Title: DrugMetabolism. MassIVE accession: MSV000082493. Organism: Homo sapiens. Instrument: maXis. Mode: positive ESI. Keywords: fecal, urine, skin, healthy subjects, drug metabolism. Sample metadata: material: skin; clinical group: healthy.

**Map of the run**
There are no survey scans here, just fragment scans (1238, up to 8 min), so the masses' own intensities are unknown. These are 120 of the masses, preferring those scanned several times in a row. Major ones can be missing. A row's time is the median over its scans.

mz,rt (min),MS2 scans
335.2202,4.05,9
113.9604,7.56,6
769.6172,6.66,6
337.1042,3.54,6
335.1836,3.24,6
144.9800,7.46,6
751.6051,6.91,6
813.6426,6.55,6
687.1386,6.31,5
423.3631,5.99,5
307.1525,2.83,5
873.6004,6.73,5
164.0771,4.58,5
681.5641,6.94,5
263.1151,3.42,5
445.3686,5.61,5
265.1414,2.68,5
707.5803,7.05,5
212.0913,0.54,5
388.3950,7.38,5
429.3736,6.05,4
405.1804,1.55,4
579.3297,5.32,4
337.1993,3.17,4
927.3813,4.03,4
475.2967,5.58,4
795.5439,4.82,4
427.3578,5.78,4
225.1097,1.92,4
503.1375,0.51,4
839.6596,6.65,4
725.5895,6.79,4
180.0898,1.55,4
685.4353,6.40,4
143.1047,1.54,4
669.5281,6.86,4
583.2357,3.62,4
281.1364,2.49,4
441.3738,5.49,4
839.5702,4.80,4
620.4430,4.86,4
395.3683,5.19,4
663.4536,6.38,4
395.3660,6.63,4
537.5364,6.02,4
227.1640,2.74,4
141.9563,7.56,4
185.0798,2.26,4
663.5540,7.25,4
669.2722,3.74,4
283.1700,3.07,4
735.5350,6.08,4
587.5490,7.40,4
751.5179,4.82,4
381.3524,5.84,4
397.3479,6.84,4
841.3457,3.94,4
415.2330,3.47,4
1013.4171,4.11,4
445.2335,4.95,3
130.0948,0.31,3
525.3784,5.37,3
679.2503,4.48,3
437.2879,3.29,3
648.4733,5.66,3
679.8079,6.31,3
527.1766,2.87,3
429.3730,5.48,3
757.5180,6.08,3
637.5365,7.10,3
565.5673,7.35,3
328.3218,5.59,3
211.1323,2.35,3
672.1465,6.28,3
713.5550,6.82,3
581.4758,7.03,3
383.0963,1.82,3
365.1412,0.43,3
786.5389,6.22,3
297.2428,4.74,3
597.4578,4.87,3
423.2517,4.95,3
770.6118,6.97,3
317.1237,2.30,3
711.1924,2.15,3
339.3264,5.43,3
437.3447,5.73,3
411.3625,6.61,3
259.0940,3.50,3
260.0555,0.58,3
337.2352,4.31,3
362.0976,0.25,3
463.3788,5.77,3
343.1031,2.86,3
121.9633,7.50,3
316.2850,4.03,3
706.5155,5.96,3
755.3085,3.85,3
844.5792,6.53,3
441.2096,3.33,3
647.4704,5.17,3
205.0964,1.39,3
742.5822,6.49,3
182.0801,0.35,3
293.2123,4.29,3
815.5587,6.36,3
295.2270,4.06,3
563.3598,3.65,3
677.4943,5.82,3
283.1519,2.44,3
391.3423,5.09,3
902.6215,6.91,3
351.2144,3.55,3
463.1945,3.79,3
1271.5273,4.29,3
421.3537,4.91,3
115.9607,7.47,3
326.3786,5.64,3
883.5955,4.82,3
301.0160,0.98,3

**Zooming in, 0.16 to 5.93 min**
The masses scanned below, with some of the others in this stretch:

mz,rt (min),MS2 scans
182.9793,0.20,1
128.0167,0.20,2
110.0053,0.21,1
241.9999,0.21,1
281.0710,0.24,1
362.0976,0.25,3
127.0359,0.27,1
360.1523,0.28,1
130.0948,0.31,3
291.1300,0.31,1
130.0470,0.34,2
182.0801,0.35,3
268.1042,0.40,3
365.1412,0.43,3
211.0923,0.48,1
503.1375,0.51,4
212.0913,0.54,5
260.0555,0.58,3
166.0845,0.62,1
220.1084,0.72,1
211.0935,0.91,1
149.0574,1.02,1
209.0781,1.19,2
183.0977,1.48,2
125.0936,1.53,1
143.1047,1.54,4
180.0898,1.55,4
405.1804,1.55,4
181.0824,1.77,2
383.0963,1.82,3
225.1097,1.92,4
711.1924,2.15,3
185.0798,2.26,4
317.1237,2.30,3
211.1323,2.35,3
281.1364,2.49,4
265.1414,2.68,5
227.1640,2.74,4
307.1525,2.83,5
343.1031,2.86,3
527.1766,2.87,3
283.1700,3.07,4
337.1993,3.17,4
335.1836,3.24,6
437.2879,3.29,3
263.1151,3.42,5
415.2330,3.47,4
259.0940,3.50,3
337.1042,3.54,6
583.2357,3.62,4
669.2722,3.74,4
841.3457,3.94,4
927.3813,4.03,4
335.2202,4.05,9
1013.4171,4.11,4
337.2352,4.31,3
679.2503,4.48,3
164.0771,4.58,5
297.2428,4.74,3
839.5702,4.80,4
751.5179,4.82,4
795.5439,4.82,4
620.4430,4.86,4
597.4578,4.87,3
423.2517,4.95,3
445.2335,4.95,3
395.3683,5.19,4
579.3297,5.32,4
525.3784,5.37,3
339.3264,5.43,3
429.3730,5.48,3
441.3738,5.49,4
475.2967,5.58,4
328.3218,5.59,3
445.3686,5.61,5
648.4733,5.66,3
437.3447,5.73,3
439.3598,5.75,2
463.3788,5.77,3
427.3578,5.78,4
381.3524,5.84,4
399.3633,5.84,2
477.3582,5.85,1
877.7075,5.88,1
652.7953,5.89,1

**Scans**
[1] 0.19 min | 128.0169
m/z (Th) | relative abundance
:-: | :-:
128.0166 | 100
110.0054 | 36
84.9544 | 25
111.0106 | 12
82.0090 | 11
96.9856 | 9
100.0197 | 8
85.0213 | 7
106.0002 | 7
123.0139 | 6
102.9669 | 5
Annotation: Peaks explained: 110.0054 C5H4NS+, 100.0197 C4H6NS+. Ion C5H6NOS+, likely [M+H]+ of C5H5NOS; structure open.

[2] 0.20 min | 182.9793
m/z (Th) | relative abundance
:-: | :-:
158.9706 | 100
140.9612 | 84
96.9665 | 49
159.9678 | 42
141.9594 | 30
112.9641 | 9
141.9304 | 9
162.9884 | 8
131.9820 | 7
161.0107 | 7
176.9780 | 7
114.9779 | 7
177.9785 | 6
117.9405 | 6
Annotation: Likely inorganic or metal-containing ion.

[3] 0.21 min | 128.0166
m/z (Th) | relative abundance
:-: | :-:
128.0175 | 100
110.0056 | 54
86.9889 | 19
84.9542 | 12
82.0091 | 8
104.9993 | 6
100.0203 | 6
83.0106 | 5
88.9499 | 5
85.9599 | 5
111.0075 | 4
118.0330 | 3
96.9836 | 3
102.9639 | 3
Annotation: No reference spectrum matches. Ranked ion formulas (unconfirmed): C5H6NOS+, score 0.66. If right, neutral C5H5NOS, [M+H]+. Assuming C5H6NOS+: fragments: 110.0056 C5H4NS+, 86.9889 C3H3OS+. Neutral losses: H2O to 110.0056, CO to 100.0203.

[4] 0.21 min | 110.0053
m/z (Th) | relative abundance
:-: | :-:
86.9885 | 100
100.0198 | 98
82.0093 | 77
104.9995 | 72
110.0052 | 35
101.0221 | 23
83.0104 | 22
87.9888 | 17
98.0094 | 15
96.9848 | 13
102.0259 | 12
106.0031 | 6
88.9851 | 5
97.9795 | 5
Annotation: Ion formula probably C5H4NS+. Another ion of the same compound would help confirm this. Some main peaks are unassigned, so the spectrum may be mixed.

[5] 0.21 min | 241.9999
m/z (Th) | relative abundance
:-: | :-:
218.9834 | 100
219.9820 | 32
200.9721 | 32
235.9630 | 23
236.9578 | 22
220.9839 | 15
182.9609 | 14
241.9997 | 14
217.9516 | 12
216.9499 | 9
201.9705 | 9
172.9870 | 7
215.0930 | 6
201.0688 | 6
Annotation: Likely inorganic or metal-containing ion.

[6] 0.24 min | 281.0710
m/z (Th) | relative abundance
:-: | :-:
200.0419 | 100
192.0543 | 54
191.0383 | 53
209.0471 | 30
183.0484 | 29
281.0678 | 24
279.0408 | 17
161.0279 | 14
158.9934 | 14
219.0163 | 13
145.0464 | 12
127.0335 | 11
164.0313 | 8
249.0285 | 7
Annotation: Probably not a sample metabolite as such: calcium adduct ion, CaC12H17O5+.

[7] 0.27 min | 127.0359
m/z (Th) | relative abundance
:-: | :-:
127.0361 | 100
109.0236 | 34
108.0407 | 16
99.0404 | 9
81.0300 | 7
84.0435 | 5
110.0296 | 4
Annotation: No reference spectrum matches. Formula: undetermined. Neutral losses: CO to 99.0404, CH2O2 to 81.0300.

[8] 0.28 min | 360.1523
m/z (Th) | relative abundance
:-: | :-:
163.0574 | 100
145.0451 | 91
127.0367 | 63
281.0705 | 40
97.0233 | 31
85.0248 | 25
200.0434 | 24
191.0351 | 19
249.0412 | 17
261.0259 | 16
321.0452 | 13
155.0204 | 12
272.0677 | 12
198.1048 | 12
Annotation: Ion formula probably C12H26NO11+. Some main peaks are unassigned, so the spectrum may be mixed.

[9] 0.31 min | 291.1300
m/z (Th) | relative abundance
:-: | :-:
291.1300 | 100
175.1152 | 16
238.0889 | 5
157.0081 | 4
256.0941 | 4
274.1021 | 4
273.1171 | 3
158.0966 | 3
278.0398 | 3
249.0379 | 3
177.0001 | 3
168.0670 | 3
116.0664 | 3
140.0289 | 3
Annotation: Fragments: 274.1021 C16H14F2NO+, 273.1171 C16H15F2N2+, 256.0941 C16H12F2N+, 140.0289 C7H4F2N+. Ion formula probably C16H17F2N2O+.

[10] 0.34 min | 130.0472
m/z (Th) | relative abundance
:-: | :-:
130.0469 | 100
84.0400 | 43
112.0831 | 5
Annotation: Ion formula C3H9NNaO3+; adduct and structure open. A better scan would help confirm this.

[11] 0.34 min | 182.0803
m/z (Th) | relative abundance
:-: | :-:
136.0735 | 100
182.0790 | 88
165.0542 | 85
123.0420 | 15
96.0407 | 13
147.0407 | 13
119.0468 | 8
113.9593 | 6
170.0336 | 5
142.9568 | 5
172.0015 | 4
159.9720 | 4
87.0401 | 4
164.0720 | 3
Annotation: Ion C9H12NO3+, likely [M+H]+ of C9H11NO3; structure open. A better scan would help confirm this.
Structure candidates for C9H11NO3 [M+H]+, most likely first:
- Tyrosine, NC(Cc1ccc(O)cc1)C(=O)O (0.31)
- something else (0.69)

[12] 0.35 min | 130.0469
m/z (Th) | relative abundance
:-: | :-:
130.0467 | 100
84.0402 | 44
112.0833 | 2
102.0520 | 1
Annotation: Ion formula C3H9NNaO3+; adduct and structure open. A better scan would help confirm this.

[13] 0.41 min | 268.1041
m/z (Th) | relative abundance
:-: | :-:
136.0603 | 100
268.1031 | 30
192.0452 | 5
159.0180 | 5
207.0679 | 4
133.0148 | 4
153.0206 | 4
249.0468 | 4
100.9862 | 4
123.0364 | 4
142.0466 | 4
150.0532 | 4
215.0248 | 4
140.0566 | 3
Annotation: Ion formula probably C10H14N5O4+.

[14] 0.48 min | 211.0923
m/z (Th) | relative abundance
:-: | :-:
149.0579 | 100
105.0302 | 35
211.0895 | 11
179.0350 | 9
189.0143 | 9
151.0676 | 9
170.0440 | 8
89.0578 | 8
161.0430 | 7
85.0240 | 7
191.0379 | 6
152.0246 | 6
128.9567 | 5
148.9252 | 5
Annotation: Ion formula probably C9H16NaO4+. A better scan would help confirm this.

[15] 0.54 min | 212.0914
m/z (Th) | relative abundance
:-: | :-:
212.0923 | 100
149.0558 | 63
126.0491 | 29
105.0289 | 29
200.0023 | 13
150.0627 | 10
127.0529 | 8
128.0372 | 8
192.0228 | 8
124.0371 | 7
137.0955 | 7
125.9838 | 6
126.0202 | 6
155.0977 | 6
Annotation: Ion formula probably C10H14NO4+. A better scan would help confirm this. Some main peaks are unassigned, so the spectrum may be mixed.

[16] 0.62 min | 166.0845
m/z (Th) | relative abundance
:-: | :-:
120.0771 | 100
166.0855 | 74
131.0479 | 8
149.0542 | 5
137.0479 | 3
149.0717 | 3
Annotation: Ion formula probably C9H12NO2+. A better scan would help confirm this.

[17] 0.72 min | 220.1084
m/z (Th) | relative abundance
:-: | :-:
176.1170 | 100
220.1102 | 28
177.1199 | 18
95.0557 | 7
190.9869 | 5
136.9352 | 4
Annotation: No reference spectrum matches. Ranked ion formulas (unconfirmed): C11H14N3O2+, score 0.19. Neutral losses: CO2 to 176.1170.

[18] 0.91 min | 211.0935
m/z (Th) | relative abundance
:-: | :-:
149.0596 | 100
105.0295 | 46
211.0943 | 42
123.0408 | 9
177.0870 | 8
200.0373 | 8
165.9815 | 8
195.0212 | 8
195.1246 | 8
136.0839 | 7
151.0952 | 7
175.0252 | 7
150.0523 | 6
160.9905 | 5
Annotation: Ion formula probably C9H16NaO4+. A better scan would help confirm this.

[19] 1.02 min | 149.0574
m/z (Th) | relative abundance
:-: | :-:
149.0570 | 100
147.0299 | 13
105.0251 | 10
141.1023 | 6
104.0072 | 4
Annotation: Ion formula probably C7H10NaO2+. A better scan would help confirm this.

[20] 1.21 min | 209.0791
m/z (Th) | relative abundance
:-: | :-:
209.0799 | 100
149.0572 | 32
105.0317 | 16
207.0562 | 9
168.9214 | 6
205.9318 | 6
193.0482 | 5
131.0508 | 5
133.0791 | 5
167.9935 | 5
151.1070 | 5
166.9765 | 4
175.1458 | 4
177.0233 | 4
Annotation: Ion formula probably C9H14NaO4+. A better scan would help confirm this.

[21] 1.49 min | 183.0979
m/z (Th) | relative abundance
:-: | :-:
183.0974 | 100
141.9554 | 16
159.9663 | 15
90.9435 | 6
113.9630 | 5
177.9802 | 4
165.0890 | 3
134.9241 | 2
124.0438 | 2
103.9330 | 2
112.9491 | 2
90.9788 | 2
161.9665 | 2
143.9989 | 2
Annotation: Likely inorganic or metal-containing ion. A better scan would help confirm this.

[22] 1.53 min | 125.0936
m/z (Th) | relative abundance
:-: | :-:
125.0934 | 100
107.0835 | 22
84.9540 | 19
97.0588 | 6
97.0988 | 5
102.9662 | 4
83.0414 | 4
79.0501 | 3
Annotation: Ion formula probably C6H14NaO+.

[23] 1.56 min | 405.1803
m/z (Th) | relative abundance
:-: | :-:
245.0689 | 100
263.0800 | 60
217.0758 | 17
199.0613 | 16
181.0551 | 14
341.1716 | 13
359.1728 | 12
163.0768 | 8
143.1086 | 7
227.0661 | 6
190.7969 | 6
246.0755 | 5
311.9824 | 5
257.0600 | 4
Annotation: Ion formula probably C24H25N2O4+. A better scan would help confirm this.

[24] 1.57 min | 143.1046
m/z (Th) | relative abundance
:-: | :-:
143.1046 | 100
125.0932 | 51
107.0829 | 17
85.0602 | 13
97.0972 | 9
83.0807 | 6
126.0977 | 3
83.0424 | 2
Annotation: Ion formula probably C6H16NaO2+. Another ion of the same compound would help confirm this.

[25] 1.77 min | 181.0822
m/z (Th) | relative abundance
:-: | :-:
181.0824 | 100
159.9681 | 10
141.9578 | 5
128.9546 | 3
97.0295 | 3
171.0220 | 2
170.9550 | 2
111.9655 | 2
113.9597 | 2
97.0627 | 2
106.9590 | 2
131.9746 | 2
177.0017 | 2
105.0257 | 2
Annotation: Likely inorganic or metal-containing ion. A better scan would help confirm this.

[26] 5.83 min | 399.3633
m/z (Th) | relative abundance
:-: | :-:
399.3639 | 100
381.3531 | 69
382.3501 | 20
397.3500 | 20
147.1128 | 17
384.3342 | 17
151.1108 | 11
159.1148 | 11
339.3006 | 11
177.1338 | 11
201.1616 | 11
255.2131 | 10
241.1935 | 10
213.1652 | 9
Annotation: Assigned ions: 381.3531 C28H45+, 339.3006 C25H39+, 241.1935 C18H25+, 201.1616 C15H21+, 159.1148 C12H15+, 151.1108 C10H15O+. Ion formula probably C28H47O+. Class: Steroids and steroid derivatives.
Structure candidates for C28H46O [M+H]+, most likely first:
- fecosterol, C=C(CCC(C)C1CCC2C3=C(CCC21C)C1(C)CCC(O)CC1CC3)C(C)C (0.18)
- ergosta-5,7-dien-3betabeta-ol, CC(C)C(C)CCC(C)C1CCC2C3=CC=C4CC(O)CCC4(C)C3CCC21C (0.15)
- CC(C)C(C)CCC(C)C1CC=C2C3=CCC4CC(O)CCC4(C)C3CCC21C (0.08)
- CCC(CCCC(C)C)C1CCC2C3=CC=C4CC(O)CCC4(C)C3CCC21C (0.05)
- something else (0.54)

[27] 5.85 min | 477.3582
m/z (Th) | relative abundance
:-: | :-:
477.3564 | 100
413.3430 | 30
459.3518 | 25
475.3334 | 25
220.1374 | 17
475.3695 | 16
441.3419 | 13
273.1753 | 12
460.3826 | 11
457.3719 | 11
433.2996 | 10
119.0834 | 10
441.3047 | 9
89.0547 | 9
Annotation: Ion formula probably C29H49O5+. A better scan would help confirm this.

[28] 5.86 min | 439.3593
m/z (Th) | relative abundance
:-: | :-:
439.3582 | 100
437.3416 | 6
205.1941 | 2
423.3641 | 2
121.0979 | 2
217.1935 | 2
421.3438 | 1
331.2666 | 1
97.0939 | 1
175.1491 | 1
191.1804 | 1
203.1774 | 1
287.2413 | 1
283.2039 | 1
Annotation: Fragments: 421.3438 C30H45O+, 217.1935 C16H25+, 205.1941 C15H25+, 203.1774 C15H23+, 191.1804 C14H23+, 175.1491 C13H19+. Ion formula probably C30H47O2+.

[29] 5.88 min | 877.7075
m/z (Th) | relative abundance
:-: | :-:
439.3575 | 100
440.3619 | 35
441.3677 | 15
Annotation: Ion formula probably C60H93O4+. Another ion of the same compound would help confirm this.

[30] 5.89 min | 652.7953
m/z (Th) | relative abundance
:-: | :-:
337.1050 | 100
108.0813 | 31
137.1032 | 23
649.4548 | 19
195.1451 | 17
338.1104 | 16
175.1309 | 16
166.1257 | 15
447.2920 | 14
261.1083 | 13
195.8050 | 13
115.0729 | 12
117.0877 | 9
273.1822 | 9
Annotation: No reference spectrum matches. Formula: undetermined. Small ions: 108.0813 C7H10N+.

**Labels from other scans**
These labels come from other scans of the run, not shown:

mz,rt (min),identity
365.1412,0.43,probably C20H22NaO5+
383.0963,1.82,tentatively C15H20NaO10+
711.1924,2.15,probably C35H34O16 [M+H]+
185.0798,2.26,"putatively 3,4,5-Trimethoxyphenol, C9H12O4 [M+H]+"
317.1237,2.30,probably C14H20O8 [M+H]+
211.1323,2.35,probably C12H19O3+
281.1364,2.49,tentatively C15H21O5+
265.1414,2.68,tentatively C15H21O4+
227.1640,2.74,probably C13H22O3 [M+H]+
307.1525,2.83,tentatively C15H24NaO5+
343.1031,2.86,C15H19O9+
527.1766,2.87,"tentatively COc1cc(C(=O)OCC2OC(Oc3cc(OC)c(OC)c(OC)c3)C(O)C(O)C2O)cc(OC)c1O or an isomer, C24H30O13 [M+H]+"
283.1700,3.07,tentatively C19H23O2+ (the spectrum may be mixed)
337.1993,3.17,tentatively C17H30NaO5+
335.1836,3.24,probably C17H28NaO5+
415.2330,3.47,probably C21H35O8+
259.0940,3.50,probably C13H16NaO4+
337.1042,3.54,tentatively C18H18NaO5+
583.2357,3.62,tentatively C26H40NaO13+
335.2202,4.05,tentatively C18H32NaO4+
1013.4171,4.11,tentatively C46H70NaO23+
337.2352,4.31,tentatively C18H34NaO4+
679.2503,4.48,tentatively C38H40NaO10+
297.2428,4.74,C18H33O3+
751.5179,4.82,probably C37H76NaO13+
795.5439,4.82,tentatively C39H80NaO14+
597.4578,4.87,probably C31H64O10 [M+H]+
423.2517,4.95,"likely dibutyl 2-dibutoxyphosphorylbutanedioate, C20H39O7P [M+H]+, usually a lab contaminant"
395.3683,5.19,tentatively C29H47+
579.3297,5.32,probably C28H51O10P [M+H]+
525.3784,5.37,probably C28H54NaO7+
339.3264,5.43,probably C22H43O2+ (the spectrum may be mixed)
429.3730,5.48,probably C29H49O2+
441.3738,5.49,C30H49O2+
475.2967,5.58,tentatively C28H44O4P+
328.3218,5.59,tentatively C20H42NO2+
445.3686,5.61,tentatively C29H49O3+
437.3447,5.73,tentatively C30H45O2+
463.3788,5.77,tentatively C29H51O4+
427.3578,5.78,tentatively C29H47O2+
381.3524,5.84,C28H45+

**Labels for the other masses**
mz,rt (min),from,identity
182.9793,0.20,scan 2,probably an inorganic or metal-containing ion
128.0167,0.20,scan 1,probably C5H5NOS [M+H]+
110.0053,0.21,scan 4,tentatively C5H4NS+ (the spectrum may be mixed)
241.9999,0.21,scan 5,probably an inorganic or metal-containing ion
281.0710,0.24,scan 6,probably a calcium adduct ion
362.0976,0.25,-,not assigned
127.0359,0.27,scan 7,not assigned
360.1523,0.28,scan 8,tentatively C12H26NO11+ (the spectrum may be mixed)
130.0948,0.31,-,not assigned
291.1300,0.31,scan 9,tentatively C16H17F2N2O+
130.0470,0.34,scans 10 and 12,probably C3H9NNaO3+
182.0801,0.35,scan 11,probably C9H11NO3 [M+H]+
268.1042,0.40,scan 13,tentatively C10H14N5O4+
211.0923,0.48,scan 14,tentatively C9H16NaO4+
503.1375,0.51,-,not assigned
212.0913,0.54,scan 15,tentatively C10H14NO4+ (the spectrum may be mixed)
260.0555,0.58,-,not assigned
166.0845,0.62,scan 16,tentatively C9H12NO2+
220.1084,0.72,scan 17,not assigned
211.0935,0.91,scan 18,tentatively C9H16NaO4+
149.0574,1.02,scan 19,tentatively C7H10NaO2+
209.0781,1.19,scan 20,tentatively C9H14NaO4+
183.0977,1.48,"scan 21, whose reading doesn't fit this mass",not assigned
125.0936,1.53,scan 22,tentatively C6H14NaO+
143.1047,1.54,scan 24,tentatively C6H16NaO2+
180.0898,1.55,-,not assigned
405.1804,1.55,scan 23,tentatively C24H25N2O4+
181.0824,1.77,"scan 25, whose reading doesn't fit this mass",not assigned
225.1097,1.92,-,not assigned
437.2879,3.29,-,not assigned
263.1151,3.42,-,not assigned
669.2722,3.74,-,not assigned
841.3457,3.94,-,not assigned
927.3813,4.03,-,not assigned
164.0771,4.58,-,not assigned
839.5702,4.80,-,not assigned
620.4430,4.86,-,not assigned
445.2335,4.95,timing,"probably [M+Na]+ of the molecule that gives 423.2517 (likely dibutyl 2-dibutoxyphosphorylbutanedioate), usually a lab contaminant"
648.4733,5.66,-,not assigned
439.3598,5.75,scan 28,tentatively C30H47O2+
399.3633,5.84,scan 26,tentatively C28H47O+
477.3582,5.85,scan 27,tentatively C29H49O5+
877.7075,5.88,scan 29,tentatively C60H93O4+
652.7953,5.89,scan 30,not assigned

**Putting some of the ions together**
- At 4.95 min, 2 masses probably come from one molecule, likely dibutyl 2-dibutoxyphosphorylbutanedioate (C20H39O7P), usually a lab contaminant: 423.2517 [M+H]+ and 445.2335 [M+Na]+.